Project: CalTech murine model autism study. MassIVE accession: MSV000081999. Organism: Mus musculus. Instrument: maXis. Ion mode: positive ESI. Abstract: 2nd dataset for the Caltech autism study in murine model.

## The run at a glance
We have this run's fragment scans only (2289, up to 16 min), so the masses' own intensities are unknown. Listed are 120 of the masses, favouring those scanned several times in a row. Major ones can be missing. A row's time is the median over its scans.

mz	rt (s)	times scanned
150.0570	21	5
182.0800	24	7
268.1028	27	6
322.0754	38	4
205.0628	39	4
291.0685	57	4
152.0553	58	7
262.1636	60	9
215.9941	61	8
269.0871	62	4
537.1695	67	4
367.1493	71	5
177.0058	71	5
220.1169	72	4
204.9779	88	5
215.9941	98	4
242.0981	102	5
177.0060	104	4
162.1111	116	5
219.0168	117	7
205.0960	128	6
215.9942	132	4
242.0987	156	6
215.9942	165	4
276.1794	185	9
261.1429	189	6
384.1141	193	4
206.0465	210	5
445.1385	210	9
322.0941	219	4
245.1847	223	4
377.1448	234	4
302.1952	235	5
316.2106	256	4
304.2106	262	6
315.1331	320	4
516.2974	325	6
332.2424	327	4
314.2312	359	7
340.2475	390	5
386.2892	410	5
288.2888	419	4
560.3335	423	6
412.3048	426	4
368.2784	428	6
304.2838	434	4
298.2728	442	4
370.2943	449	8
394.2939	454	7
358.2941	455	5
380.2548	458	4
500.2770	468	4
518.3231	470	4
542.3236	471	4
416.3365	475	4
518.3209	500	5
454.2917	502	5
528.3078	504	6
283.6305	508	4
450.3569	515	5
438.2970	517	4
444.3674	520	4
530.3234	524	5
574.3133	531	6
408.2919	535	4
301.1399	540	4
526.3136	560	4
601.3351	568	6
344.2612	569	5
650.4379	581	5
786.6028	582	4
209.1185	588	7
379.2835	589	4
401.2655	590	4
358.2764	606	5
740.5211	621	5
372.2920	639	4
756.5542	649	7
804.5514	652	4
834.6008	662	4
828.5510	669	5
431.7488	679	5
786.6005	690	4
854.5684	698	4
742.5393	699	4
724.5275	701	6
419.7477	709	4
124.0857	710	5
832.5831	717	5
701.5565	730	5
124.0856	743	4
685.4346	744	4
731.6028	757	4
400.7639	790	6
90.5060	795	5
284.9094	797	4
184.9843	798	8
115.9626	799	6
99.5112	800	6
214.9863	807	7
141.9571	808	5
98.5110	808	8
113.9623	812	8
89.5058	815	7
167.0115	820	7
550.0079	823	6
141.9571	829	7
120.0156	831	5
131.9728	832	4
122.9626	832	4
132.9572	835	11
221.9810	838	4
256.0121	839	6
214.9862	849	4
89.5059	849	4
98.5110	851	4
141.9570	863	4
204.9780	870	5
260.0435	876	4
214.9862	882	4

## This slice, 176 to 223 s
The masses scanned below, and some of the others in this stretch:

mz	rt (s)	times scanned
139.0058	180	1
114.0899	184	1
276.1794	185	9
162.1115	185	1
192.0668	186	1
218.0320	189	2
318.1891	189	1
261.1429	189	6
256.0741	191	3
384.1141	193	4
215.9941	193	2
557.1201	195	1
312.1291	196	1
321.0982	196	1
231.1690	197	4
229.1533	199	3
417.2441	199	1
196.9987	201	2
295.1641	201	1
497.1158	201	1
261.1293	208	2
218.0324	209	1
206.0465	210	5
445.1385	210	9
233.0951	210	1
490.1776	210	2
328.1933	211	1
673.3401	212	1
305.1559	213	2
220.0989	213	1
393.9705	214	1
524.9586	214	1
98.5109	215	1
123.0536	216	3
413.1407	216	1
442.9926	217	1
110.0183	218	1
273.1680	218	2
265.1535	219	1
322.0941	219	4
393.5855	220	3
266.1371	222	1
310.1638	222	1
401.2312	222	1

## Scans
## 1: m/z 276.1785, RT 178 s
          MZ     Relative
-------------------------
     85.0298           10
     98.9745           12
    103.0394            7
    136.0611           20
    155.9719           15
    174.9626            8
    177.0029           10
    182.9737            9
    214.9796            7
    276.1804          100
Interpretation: Ion formula probably C13H26NO5+. This scan alone may not settle the call.

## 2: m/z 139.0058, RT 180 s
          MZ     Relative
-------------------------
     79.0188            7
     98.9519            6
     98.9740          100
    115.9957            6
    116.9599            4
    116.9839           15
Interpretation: Ion formula probably C3H7O4S+. (p = 0.83)

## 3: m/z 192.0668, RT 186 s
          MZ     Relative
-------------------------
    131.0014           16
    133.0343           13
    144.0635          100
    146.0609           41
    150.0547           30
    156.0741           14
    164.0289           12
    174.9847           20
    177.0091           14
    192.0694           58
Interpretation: Mass differences fit C2H2O to 150.0547, CH2O2 to 146.0609, CH4S to 144.0635.

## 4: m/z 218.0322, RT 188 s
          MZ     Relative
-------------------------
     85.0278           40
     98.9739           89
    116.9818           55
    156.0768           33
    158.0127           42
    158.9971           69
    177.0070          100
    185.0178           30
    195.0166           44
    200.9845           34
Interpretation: Low-mass fragments fit 85.0278 C4H5O2+.

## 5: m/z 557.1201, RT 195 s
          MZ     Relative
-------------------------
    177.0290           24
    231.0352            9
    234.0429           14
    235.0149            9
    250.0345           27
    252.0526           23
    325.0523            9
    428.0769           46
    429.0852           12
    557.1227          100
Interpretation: Mass differences fit C5H7NO3 to 428.0769.

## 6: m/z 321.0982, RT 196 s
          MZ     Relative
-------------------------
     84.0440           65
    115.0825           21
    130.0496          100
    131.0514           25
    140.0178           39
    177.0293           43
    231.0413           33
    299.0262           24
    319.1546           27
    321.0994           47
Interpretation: Low-mass fragments fit 130.0496 C5H8NO3+, 84.0440 C4H6NO+.

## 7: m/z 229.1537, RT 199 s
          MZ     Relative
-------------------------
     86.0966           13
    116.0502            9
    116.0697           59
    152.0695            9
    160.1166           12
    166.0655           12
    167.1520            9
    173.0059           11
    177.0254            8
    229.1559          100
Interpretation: Low-mass fragments fit 116.0697 C5H10NO2+, 86.0966 C5H12N+.

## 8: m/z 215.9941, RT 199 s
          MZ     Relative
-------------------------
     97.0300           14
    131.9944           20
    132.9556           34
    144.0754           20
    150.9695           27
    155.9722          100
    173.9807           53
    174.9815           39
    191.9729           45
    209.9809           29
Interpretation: Reads as inorganic or metal-containing ion. (p = 0.65)

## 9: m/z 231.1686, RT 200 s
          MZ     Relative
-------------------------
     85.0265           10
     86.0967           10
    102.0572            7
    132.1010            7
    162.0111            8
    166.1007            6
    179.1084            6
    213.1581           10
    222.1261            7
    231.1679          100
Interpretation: Mass differences fit H2O to 213.1581. The ion is C11H23N2O3+. This scan alone may not settle the call.

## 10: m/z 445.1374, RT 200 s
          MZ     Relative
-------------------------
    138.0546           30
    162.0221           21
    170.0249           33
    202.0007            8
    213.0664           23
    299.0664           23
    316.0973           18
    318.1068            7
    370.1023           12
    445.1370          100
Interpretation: Mass differences fit C2H5NO2 to 370.1023. Ion formula probably C17H25N4O8S+. (p = 0.58).
Possible structures for C17H24N4O8S [M+H]+ (probability): NC(CCC(=O)NC(CSCCCN1C(=O)C=CC1=O)C(=O)NCC(=O)O)C(=O)O (in silico), p=0.11; something else, p=0.89

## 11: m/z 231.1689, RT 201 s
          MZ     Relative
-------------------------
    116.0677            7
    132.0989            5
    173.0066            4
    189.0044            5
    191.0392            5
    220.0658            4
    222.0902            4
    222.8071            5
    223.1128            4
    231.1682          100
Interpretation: The ion is C11H23N2O3+. This scan alone may not settle the call.

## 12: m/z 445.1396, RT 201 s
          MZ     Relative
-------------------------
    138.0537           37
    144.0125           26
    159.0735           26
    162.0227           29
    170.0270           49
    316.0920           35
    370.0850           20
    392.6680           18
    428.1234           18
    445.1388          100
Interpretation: Likely formula C17H24N4O8S ([M+H]+, ion C17H25N4O8S+). This scan alone may not settle the call. (p = 0.73).
Possible structures for C17H24N4O8S [M+H]+ (probability): NC(CCC(=O)NC(CSCCCN1C(=O)C=CC1=O)C(=O)NCC(=O)O)C(=O)O (in silico), p=0.11; something else, p=0.89

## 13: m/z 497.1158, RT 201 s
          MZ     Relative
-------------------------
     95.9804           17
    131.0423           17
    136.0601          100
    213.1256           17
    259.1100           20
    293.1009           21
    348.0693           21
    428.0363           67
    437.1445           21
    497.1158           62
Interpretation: Ion formula probably C18H22N6O9P+. This scan alone may not settle the call. (p = 0.71).
Possible structures for C18H21N6O9P [M+H]+ (probability): 2-Amino-3-hydroxy-4-methylbenzoyl-AMP, Cc1ccc(C(=O)OP(=O)(O)OCC2OC(n3cnc4c(N)ncnc43)C(O)C2O)c(N)c1O, p=0.31; Cc1ncc(COP(=O)(O)OC2C(CO)OC(n3cnc4c(N)ncnc43)C2O)c(C=O)c1O, p=0.04; something else, p=0.65

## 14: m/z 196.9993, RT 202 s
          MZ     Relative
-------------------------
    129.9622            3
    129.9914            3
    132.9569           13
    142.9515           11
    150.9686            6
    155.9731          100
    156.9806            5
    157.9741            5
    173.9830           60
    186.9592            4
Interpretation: Reads as inorganic or metal-containing ion. (p = 0.80)

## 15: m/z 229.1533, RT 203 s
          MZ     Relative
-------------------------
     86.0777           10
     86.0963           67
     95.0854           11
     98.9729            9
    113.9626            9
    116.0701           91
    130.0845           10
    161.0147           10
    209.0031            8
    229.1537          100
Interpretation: Likely formula C11H20N2O3 ([M+H]+, ion C11H21N2O3+). (p = 0.73).
Possible structures for C11H20N2O3 [M+H]+ (probability): H-Ile-Pro-OH, CCC(C)C(N)C(=O)N1CCCC1C(=O)O, p=0.10; Leucylproline, CC(C)CC(N)C(=O)N1CCCC1C(=O)O, p=0.08; something else, p=0.82

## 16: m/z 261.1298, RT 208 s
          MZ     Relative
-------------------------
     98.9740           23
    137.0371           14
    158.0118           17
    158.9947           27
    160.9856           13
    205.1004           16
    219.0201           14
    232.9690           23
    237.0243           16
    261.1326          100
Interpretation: Unknown.

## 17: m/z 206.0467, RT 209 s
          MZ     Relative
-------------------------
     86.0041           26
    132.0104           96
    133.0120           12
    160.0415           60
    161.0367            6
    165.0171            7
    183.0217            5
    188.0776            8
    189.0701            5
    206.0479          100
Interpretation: Mass differences fit CH2O2 to 160.0415. Likely formula C7H11NO4S ([M+H]+, ion C7H12NO4S+). (p = 0.90).
Possible structures for C7H11NO4S [M+H]+ (probability): 2-ethoxycarbonyl-1,3-thiazolidine-4-carboxylic acid, CCOC(=O)C1NC(C(=O)O)CS1, p=0.18; CC(C(=O)O)C1NC(C(=O)O)CS1 (in silico), p=0.09; something else, p=0.73

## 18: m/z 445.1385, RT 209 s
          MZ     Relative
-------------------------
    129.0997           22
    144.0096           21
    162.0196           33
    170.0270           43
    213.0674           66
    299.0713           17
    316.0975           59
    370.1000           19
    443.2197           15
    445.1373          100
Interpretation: Likely formula C17H24N4O8S ([M+H]+, ion C17H25N4O8S+). (p = 0.91). Likely class: Carboxylic acids and derivatives. This scan alone may not settle the call.
Possible structures for C17H24N4O8S [M+H]+ (probability): NC(CCC(=O)NC(CSCCCN1C(=O)C=CC1=O)C(=O)NCC(=O)O)C(=O)O (in silico), p=0.14; CC1=CC(=O)N(CCSCC(NC(=O)CCC(N)C(=O)O)C(=O)NCC(=O)O)C1=O (in silico), p=0.03; something else, p=0.83

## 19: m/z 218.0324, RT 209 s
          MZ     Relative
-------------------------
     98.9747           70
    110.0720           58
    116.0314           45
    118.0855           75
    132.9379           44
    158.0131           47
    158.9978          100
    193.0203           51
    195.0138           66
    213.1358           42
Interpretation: Unassigned.

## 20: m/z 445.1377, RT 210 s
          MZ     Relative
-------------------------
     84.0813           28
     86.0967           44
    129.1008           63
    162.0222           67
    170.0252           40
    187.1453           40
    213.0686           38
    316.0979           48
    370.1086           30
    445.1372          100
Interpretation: Likely formula C17H24N4O8S ([M+H]+, ion C17H25N4O8S+). (p = 0.91). Likely class: Carboxylic acids and derivatives. This scan alone may not settle the call.
Possible structures for C17H24N4O8S [M+H]+ (probability): NC(CCC(=O)NC(CSCCCN1C(=O)C=CC1=O)C(=O)NCC(=O)O)C(=O)O (in silico), p=0.14; CC1=CC(=O)N(CCSCC(NC(=O)CCC(N)C(=O)O)C(=O)NCC(=O)O)C1=O (in silico), p=0.03; something else, p=0.83

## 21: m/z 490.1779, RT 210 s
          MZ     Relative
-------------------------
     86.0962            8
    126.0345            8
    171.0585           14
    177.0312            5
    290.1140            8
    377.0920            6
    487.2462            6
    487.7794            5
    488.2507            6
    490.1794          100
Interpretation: Low-mass fragments fit 86.0962 C5H12N+.

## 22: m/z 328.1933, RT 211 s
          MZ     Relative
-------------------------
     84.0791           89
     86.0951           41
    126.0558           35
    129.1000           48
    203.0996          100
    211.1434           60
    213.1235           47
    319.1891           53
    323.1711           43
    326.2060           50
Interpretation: Low-mass fragments fit 86.0951 C5H12N+.

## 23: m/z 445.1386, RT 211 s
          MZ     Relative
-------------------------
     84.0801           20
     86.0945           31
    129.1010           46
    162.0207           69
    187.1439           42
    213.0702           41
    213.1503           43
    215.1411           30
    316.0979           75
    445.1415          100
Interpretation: Low-mass fragments fit 84.0801 C5H10N+.

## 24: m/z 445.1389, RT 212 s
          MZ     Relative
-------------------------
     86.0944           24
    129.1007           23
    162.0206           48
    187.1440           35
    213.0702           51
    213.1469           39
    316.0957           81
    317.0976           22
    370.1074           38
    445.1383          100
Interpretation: Mass differences fit C2H5NO2 to 370.1074, C5H7NO3 to 316.0957. Likely formula C17H24N4O8S ([M+H]+, ion C17H25N4O8S+). (p = 0.89). Likely class: Carboxylic acids and derivatives. This scan alone may not settle the call.
Possible structures for C17H24N4O8S [M+H]+ (probability): NC(CCC(=O)NC(CSCCCN1C(=O)C=CC1=O)C(=O)NCC(=O)O)C(=O)O (in silico), p=0.12; something else, p=0.88

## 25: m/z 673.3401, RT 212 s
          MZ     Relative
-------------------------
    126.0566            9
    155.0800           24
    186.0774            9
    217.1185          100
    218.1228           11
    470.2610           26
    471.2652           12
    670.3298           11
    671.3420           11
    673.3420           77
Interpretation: Mass differences fit C8H13NO5 to 470.2610.

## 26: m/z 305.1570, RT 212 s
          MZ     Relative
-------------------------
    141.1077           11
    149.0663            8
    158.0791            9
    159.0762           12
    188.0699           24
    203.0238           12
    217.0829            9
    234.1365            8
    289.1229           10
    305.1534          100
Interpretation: No confident match or formula.

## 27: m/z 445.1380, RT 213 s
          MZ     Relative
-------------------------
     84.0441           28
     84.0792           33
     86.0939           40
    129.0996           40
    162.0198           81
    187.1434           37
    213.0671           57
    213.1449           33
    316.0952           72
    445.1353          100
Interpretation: Mass differences fit C5H7NO3 to 316.0952. Likely formula C17H24N4O8S ([M+H]+, ion C17H25N4O8S+). This scan alone may not settle the call. (p = 0.88).
Possible structures for C17H24N4O8S [M+H]+ (probability): NC(CCC(=O)NC(CSCCCN1C(=O)C=CC1=O)C(=O)NCC(=O)O)C(=O)O (in silico), p=0.12; something else, p=0.88

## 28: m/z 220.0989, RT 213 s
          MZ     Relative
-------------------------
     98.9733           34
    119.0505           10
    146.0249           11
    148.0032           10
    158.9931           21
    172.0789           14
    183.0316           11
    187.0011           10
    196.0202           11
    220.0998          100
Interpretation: No annotation.

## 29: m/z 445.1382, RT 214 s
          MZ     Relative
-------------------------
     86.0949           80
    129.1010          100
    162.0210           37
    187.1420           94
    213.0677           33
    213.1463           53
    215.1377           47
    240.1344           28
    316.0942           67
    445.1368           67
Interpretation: Mass differences fit C5H7NO3 to 316.0942. Likely formula C17H24N4O8S ([M+H]+, ion C17H25N4O8S+). This scan alone may not settle the call. (p = 0.86).
Possible structures for C17H24N4O8S [M+H]+ (probability): NC(CCC(=O)NC(CSCCCN1C(=O)C=CC1=O)C(=O)NCC(=O)O)C(=O)O (in silico), p=0.12; something else, p=0.88

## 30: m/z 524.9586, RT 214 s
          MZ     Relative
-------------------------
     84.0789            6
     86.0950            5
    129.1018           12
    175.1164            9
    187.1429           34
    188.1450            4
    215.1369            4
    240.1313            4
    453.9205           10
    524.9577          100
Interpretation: Low-mass fragments fit 129.1018 C6H13N2O+, 86.0950 C5H12N+.

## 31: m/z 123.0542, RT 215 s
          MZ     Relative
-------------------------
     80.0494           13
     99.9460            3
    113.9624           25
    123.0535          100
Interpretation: Likely formula C6H6N2O ([M+H]+, ion C6H7N2O+).

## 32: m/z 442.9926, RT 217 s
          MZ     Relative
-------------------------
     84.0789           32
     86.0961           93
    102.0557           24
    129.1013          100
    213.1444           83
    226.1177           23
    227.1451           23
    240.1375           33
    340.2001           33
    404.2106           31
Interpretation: Low-mass fragments fit 86.0961 C5H12N+.

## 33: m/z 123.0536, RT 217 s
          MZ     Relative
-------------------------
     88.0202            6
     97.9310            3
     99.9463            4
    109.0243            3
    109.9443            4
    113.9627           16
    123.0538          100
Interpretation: Reads as inorganic or metal-containing ion. (p = 0.80)

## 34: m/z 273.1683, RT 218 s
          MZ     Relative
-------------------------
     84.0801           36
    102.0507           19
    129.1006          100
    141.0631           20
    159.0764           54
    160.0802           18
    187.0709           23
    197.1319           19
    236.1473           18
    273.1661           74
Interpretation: Low-mass fragments fit 84.0801 C5H10N+.

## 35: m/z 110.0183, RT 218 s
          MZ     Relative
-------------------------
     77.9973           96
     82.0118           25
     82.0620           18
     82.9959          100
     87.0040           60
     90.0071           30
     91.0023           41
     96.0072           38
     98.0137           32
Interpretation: Reads as inorganic or metal-containing ion. This scan alone may not settle the call. (p = 0.78)

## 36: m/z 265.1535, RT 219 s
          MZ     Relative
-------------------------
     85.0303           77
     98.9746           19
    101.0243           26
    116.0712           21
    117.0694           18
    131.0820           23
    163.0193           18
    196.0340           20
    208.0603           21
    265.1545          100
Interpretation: Ion formula probably C14H21N2O3+. This scan alone may not settle the call. Some main peaks are unassigned, so the spectrum may be mixed.

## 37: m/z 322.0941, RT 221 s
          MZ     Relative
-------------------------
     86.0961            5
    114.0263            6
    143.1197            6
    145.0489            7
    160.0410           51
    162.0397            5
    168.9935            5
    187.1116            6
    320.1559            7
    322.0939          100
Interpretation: Mass differences fit C6H10O5 to 160.0410. Low-mass fragments fit 86.0961 C5H12N+.

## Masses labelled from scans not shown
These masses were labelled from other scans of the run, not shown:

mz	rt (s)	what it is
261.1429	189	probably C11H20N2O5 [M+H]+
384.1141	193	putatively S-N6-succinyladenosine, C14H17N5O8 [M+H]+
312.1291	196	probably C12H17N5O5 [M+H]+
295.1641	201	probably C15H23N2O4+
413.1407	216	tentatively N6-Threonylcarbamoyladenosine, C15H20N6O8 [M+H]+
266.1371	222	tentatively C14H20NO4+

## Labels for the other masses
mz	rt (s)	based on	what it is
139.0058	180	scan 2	tentatively C3H7O4S+
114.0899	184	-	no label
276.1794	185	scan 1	tentatively C13H26NO5+
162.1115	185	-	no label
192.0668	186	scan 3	no label
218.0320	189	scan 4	no label
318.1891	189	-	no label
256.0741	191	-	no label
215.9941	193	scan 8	probably an inorganic or metal-containing ion
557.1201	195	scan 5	no label
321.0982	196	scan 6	no label
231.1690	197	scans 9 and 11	probably C11H23N2O3+
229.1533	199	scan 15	probably C11H20N2O3 [M+H]+
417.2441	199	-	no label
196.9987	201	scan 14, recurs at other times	probably an inorganic or metal-containing ion (perhaps background, or a peak's tail)
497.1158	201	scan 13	tentatively C18H22N6O9P+
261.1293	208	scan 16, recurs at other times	no label (perhaps background, or a peak's tail)
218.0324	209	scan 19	no label
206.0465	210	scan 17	probably C7H11NO4S [M+H]+
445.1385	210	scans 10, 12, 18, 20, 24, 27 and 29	probably C17H24N4O8S [M+H]+
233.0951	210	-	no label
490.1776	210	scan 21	no label
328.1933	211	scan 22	no label
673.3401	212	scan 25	no label
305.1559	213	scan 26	no label
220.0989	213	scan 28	no label
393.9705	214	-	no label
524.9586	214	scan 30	no label
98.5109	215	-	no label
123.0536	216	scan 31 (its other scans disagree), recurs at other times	probably C6H6N2O [M+H]+ (perhaps background, or a peak's tail)
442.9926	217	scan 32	no label
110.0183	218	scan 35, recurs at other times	probably an inorganic or metal-containing ion (perhaps background, or a peak's tail)
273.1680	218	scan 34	no label
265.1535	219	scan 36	tentatively C14H21N2O3+ (the spectrum may be mixed)
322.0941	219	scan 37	no label
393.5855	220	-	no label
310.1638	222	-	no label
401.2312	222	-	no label